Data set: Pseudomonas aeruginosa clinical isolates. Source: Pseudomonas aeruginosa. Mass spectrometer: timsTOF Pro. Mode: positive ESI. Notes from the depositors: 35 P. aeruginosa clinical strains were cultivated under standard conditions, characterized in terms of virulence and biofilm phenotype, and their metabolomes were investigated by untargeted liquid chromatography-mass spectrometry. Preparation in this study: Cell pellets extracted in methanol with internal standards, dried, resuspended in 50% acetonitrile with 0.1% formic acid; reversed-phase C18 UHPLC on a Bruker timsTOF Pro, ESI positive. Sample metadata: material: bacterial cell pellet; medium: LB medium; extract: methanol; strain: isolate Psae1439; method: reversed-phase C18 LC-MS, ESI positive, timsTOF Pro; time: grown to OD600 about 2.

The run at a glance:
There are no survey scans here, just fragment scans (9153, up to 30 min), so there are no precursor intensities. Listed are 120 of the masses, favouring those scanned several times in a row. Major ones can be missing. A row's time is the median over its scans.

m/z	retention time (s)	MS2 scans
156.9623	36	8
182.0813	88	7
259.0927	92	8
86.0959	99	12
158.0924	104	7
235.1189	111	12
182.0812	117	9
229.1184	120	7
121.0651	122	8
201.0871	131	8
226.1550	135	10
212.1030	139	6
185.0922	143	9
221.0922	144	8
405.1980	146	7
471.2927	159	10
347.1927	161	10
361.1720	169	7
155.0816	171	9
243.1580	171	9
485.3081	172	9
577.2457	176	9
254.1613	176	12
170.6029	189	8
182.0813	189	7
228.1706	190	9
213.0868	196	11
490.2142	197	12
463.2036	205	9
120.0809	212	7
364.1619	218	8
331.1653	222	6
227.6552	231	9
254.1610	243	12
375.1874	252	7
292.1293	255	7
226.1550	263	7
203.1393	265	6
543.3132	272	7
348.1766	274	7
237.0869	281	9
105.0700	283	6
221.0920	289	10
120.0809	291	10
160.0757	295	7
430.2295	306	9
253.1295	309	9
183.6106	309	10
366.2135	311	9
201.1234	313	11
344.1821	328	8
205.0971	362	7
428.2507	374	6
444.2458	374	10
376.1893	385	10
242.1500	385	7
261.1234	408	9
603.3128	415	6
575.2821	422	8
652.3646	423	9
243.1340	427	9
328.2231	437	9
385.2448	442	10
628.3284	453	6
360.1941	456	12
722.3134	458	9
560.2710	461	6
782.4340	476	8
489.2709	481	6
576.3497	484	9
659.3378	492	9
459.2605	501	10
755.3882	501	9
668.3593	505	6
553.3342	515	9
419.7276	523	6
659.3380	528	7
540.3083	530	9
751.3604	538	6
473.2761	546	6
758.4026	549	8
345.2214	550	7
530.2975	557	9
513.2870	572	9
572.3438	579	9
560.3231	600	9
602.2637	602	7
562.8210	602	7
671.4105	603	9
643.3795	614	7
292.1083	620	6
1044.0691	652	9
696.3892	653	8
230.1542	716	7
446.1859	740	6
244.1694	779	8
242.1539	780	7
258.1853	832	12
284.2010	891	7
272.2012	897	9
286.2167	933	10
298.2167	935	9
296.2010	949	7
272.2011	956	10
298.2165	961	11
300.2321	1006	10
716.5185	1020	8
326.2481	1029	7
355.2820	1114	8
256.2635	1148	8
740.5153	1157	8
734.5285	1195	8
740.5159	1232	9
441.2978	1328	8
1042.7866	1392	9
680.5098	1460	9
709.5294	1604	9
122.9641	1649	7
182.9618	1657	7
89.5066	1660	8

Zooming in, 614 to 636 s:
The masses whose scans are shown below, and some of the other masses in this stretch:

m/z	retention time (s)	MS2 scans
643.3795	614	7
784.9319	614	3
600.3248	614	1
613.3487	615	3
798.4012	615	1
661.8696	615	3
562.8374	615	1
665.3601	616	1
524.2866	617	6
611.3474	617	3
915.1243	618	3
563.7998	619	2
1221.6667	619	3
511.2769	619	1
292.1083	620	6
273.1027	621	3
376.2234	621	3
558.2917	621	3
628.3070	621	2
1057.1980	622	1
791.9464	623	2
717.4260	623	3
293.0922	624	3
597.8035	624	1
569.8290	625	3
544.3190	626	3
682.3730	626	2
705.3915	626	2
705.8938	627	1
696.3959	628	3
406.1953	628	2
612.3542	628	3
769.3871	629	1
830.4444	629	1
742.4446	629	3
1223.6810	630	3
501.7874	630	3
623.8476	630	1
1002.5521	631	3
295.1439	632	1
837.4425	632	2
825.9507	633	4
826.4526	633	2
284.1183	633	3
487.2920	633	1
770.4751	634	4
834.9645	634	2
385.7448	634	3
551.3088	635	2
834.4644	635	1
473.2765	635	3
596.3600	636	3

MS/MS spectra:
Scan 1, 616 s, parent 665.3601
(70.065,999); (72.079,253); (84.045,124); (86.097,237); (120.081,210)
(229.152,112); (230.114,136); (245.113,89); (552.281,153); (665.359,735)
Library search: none. No formula scored well. Fragments with one fitting formula: 120.081 C8H10N+, 86.097 C5H12N+, 84.045 C4H6NO+, 70.065 C4H8N+. Often a marker: 120.081 (phenylalanine immonium), 86.097 (leucine or isoleucine immonium), 70.065 (proline immonium); isomers are possible.

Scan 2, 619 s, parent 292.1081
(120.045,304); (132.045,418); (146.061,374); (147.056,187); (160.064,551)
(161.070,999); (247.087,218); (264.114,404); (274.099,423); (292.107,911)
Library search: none. No formula scored well. Losses from the precursor: CO to 264.114, CH3NO to 247.087.

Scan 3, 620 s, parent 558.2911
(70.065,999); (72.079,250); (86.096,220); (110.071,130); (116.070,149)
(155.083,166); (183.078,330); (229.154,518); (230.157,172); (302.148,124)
Ion formula probably C28H40N5O7+. Confidence 0.51.
Fragment ions:
  302.148 = C13H22N2O6+•
  229.154 = C11H21N2O3+
  155.083 = C7H11N2O2+
  116.070 = C5H10NO2+
  110.071 = C5H8N3+
  86.096 = C5H12N+
  70.065 = C4H8N+

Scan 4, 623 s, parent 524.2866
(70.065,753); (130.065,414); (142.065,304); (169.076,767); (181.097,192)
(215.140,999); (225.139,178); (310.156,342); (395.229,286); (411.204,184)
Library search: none. No formula scored well. Fragments with one fitting formula: 142.065 C10H8N+, 130.065 C9H8N+, 70.065 C4H8N+. Often a marker: 130.065 (indole methylene), 70.065 (proline immonium); isomers are possible.

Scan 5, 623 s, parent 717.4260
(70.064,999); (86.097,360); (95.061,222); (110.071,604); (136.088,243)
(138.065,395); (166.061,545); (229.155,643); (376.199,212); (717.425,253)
Likely formula C35H56N8O8 ([M+H]+, ion C35H57N8O8+). A better scan would help confirm this. Confidence 0.71.
Fragment ions:
  717.425 = C35H57N8O8+ (precursor)
  229.155 = C11H21N2O3+
  166.061 = C7H8N3O2+
  110.071 = C5H8N3+
  95.061 = C5H7N2+
  86.097 = C5H12N+
  70.064 = C4H8N+

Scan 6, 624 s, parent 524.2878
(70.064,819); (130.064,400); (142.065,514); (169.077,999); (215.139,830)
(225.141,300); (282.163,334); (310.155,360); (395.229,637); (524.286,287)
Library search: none. No formula scored well. Fragments with one fitting formula: 142.065 C10H8N+, 70.064 C4H8N+. Often a marker: 70.064 (proline immonium); isomers are possible.

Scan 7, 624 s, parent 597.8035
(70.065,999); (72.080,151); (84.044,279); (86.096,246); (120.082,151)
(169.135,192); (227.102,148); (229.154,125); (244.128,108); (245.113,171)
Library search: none. No formula scored well. Fragments with one fitting formula: 120.082 C8H10N+, 86.096 C5H12N+, 84.044 C4H6NO+, 72.080 C4H10N+, 70.065 C4H8N+. Often a marker: 120.082 (phenylalanine immonium), 86.096 (leucine or isoleucine immonium), 84.044 (glutamate or glutamine fragment); isomers are possible.

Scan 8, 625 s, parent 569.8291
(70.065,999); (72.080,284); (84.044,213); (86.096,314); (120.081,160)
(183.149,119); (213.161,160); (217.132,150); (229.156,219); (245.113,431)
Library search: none. No formula scored well. Fragments with one fitting formula: 120.081 C8H10N+, 86.096 C5H12N+, 84.044 C4H6NO+, 70.065 C4H8N+. Often a marker: 120.081 (phenylalanine immonium), 86.096 (leucine or isoleucine immonium), 84.044 (glutamate or glutamine fragment); isomers are possible.

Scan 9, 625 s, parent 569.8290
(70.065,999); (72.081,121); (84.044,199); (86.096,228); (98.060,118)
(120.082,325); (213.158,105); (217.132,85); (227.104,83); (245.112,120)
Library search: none. No formula scored well. Fragments with one fitting formula: 98.060 C5H8NO+, 86.096 C5H12N+, 84.044 C4H6NO+, 72.081 C4H10N+, 70.065 C4H8N+. Often a marker: 86.096 (leucine or isoleucine immonium), 84.044 (glutamate or glutamine fragment), 70.065 (proline immonium); isomers are possible.

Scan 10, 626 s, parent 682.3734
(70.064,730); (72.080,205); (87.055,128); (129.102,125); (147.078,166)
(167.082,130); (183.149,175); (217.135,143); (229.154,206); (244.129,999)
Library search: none. No formula scored well. Fragments with one fitting formula: 70.064 C4H8N+. Often a marker: 70.064 (proline immonium); isomers are possible.

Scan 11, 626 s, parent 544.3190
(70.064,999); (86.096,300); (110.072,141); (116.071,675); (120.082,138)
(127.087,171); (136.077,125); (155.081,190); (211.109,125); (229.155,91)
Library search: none. No formula scored well. Fragments with one fitting formula: 116.071 C5H10NO2+, 86.096 C5H12N+. Often a marker: 86.096 (leucine or isoleucine immonium); isomers are possible.

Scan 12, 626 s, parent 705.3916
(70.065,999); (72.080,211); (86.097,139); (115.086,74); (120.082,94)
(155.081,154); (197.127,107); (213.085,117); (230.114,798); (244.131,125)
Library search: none. No formula scored well. Fragments with one fitting formula: 120.082 C8H10N+, 115.086 C5H11N2O+, 86.097 C5H12N+, 72.080 C4H10N+, 70.065 C4H8N+. Often a marker: 70.065 (proline immonium); isomers are possible.

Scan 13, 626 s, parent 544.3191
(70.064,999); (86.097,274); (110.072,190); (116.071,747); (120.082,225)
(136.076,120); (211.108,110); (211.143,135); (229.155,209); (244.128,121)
Ion formula probably C25H46N5O6S+. The call may need more than this one scan. Confidence 0.66.
Fragment ions:
  229.155 = C11H21N2O3+
  211.143 = C9H17N5O+•
  211.108 = C10H15N2O3+
  136.076 = C8H10NO+
  116.071 = C5H10NO2+
  110.072 = C5H8N3+
  86.097 = C5H12N+
  70.064 = C4H8N+

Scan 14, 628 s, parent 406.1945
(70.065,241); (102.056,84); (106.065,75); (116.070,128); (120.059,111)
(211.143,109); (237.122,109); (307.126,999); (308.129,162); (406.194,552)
Likely formula C18H29N3O6 ([M+Na]+, ion C18H29N3NaO6+). Another ion of the same compound would help confirm this. Confidence 0.72.
Fragment ions:
  406.194 = C18H29N3NaO6+ (precursor)
  307.126 = C13H20N2NaO5+ (loss of C5H9NO)
  237.122 = C10H18N2NaO3+
  211.143 = C9H20N2NaO2+
  116.070 = C5H10NO2+
  106.065 = C7H8N+
  102.056 = C4H8NO2+
  70.065 = C4H8N+

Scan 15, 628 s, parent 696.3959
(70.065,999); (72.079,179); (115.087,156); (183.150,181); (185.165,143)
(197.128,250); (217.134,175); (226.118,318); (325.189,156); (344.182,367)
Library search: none. No formula scored well. Fragments with one fitting formula: 115.087 C5H11N2O+, 70.065 C4H8N+. Often a marker: 70.065 (proline immonium); isomers are possible.

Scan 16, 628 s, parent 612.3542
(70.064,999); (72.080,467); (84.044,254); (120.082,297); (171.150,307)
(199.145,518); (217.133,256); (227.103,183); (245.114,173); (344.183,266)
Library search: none. No formula scored well. Fragments with one fitting formula: 171.150 C9H19N2O+, 120.082 C8H10N+, 84.044 C4H6NO+, 72.080 C4H10N+, 70.064 C4H8N+. Often a marker: 120.082 (phenylalanine immonium), 84.044 (glutamate or glutamine fragment), 70.064 (proline immonium); isomers are possible.

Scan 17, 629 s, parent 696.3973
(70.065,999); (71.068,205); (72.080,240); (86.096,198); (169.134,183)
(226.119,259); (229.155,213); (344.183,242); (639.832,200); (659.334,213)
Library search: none. No formula scored well. Fragments with one fitting formula: 169.134 C9H17N2O+, 86.096 C5H12N+, 70.065 C4H8N+. Often a marker: 86.096 (leucine or isoleucine immonium), 70.065 (proline immonium); isomers are possible.

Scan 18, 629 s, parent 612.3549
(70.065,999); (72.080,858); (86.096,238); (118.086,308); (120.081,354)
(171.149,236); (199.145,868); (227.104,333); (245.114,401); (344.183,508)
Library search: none. No formula scored well. Fragments with one fitting formula: 171.149 C9H19N2O+, 120.081 C8H10N+, 118.086 C5H12NO2+, 86.096 C5H12N+, 72.080 C4H10N+, 70.065 C4H8N+. Often a marker: 120.081 (phenylalanine immonium), 86.096 (leucine or isoleucine immonium), 70.065 (proline immonium); isomers are possible.

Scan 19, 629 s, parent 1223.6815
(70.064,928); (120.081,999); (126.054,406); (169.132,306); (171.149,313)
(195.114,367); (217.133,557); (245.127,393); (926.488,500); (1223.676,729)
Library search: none. No formula scored well. Fragments with one fitting formula: 171.149 C9H19N2O+, 120.081 C8H10N+. Often a marker: 120.081 (phenylalanine immonium); isomers are possible.

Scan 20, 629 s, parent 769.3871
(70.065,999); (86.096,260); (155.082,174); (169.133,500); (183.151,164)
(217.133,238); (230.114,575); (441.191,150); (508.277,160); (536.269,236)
Ion formula probably C37H53N8O10+. Confidence 0.60.
Fragment ions:
  508.277 = C24H38N5O7+
  217.133 = C13H17N2O+
  169.133 = C9H17N2O+
  155.082 = C7H11N2O2+
  86.096 = C5H12N+
  70.065 = C4H8N+

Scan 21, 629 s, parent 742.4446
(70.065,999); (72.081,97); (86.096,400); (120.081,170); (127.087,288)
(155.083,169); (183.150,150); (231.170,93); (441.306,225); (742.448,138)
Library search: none. No formula scored well. Fragments with one fitting formula: 127.087 C6H11N2O+, 120.081 C8H10N+, 86.096 C5H12N+, 72.081 C4H10N+, 70.065 C4H8N+. Often a marker: 120.081 (phenylalanine immonium), 86.096 (leucine or isoleucine immonium), 70.065 (proline immonium); isomers are possible.

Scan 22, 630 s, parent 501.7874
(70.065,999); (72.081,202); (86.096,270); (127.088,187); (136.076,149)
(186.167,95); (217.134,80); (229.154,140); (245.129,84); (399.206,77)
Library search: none. No formula scored well. Fragments with one fitting formula: 136.076 C8H10NO+, 86.096 C5H12N+, 72.081 C4H10N+, 70.065 C4H8N+. Often a marker: 86.096 (leucine or isoleucine immonium), 70.065 (proline immonium); isomers are possible.

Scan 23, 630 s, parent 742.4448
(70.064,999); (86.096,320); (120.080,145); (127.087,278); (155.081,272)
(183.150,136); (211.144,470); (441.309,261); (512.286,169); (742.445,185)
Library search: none. No formula scored well. Fragments with one fitting formula: 127.087 C6H11N2O+, 120.080 C8H10N+, 86.096 C5H12N+, 70.064 C4H8N+. Often a marker: 86.096 (leucine or isoleucine immonium), 70.064 (proline immonium); isomers are possible.

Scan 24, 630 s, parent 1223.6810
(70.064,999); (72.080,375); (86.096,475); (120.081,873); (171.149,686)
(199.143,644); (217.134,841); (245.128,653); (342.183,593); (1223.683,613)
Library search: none. No formula scored well. Fragments with one fitting formula: 120.081 C8H10N+, 72.080 C4H10N+. Often a marker: 120.081 (phenylalanine immonium); isomers are possible.

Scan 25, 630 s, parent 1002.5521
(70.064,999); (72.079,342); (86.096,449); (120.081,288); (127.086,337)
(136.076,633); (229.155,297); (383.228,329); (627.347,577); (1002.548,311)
Ion formula probably C49H72N13O10+. Confidence 0.56.
Fragment ions:
  1002.548 = C49H72N13O10+ (precursor)
  229.155 = C11H21N2O3+
  136.076 = C8H10NO+
  127.086 = C6H11N2O+
  120.081 = C8H10N+
  86.096 = C5H12N+
  70.064 = C4H8N+

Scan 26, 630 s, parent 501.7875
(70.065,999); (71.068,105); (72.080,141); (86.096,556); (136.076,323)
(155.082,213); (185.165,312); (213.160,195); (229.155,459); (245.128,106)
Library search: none. No formula scored well. Fragments with one fitting formula: 155.082 C7H11N2O2+, 136.076 C8H10NO+, 86.096 C5H12N+, 72.080 C4H10N+, 70.065 C4H8N+. Often a marker: 136.076 (tyrosine immonium), 86.096 (leucine or isoleucine immonium), 70.065 (proline immonium); isomers are possible.

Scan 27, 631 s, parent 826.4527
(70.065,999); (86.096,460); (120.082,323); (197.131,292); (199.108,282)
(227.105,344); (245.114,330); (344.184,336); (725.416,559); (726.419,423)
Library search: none. No formula scored well. Fragments with one fitting formula: 86.096 C5H12N+, 70.065 C4H8N+. Often a marker: 86.096 (leucine or isoleucine immonium), 70.065 (proline immonium); isomers are possible.

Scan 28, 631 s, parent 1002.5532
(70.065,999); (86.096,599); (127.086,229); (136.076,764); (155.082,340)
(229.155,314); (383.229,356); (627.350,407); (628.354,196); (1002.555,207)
Ion formula probably C49H72N13O10+. Confidence 0.56.
Fragment ions:
  1002.555 = C49H72N13O10+ (precursor)
  229.155 = C11H21N2O3+
  155.082 = C7H11N2O2+
  136.076 = C8H10NO+
  127.086 = C6H11N2O+
  86.096 = C5H12N+
  70.065 = C4H8N+

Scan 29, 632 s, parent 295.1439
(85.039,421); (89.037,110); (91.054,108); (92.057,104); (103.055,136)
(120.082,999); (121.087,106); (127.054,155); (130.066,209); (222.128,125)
Likely formula C18H18N2O2 ([M+H]+, ion C18H19N2O2+). Confidence 0.82.
Fragment ions:
  222.128 = C16H16N+ (loss of C2H3NO2)
  130.066 = C9H8N+
  127.054 = C10H7+
  120.082 = C8H10N+
  103.055 = C8H7+
  91.054 = C7H7+
  85.039 = C3H5N2O+

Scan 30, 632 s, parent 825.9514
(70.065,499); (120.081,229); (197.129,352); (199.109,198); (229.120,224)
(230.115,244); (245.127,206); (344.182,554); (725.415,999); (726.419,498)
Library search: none. No formula scored well. Fragments with one fitting formula: 120.081 C8H10N+, 70.065 C4H8N+. Often a marker: 120.081 (phenylalanine immonium), 70.065 (proline immonium); isomers are possible.

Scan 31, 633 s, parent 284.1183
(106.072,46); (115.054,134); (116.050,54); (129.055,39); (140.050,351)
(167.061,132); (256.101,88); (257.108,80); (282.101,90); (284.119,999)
Likely formula C19H13N3 ([M+H]+, ion C19H14N3+). A better scan would help confirm this. Confidence 0.78.
Structure candidates for C19H13N3 [M+H]+, most likely first:
  0.24 Eudistomin U, c1ccc2c(-c3nccc4c3[nH]c3ccccc34)c[nH]c2c1
  0.09 Marinoquinoline E, c1ccc2c(c1)nc(-c1c[nH]c3ccccc13)c1[nH]ccc12
  0.07 1-(2H-indol-3-yl)-9H-pyrido[3,4-b]indole, c1ccc2c(c1)=NCC=2c1nccc2c1[nH]c1ccccc12
  0.60 other
Fragment ions:
  284.119 = C19H14N3+ (precursor)
  257.108 = C18H13N2+ (loss of HCN)
  167.061 = C11H7N2+
  140.050 = C10H6N+
  116.050 = C8H6N+
  115.054 = C9H7+

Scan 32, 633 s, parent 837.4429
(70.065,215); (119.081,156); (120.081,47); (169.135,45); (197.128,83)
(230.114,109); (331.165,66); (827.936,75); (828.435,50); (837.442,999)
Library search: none. No formula scored well. Fragments with one fitting formula: 120.081 C8H10N+, 119.081 C4H11N2O2+, 70.065 C4H8N+. Often a marker: 120.081 (phenylalanine immonium), 70.065 (proline immonium); isomers are possible.

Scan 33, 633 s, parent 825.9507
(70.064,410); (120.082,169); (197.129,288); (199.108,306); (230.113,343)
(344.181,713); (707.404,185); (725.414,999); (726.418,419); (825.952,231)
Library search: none. No formula scored well. Fragments with one fitting formula: 70.064 C4H8N+. Often a marker: 70.064 (proline immonium); isomers are possible.

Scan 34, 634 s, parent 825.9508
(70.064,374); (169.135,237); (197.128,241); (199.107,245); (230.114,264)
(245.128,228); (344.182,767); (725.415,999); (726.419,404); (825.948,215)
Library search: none. No formula scored well.

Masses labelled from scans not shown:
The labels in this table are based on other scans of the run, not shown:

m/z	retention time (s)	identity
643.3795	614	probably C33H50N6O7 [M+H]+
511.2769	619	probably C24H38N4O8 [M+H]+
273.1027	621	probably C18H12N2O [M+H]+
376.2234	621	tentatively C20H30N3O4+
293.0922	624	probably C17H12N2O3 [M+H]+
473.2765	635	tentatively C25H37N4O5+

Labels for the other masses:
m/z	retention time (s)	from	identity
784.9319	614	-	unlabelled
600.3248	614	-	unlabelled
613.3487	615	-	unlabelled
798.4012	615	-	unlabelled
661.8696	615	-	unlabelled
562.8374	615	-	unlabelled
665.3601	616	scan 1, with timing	probably [M+Na]+ of the molecule that gives 643.3795 (C33H50N6O7)
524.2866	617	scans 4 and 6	unlabelled
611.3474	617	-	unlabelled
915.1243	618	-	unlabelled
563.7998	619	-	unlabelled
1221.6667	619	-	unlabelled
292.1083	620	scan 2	unlabelled
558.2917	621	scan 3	tentatively C28H40N5O7+
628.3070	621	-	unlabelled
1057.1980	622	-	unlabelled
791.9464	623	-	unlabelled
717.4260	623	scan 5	probably C35H56N8O8 [M+H]+
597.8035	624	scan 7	unlabelled
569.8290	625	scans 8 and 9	unlabelled
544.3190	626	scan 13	tentatively C25H46N5O6S+
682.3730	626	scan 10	unlabelled
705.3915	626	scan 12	unlabelled
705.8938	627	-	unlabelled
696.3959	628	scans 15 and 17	unlabelled
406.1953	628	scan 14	probably C18H29N3O6 [M+Na]+
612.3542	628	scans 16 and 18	unlabelled
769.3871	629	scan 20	tentatively C37H53N8O10+
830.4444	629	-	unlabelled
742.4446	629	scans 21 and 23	unlabelled
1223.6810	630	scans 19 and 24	unlabelled
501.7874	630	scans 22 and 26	unlabelled
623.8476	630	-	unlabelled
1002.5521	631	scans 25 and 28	tentatively C49H72N13O10+
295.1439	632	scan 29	probably C18H18N2O2 [M+H]+
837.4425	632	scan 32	unlabelled
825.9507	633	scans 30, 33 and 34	unlabelled
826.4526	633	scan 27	unlabelled
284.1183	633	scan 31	probably C19H13N3 [M+H]+
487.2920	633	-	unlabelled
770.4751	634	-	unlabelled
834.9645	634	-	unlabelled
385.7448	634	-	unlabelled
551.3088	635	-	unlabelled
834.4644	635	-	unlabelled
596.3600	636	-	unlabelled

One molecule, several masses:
- At 614 s, 2 masses probably come from one molecule, C33H50N6O7: 643.3795 [M+H]+ and 665.3601 [M+Na]+.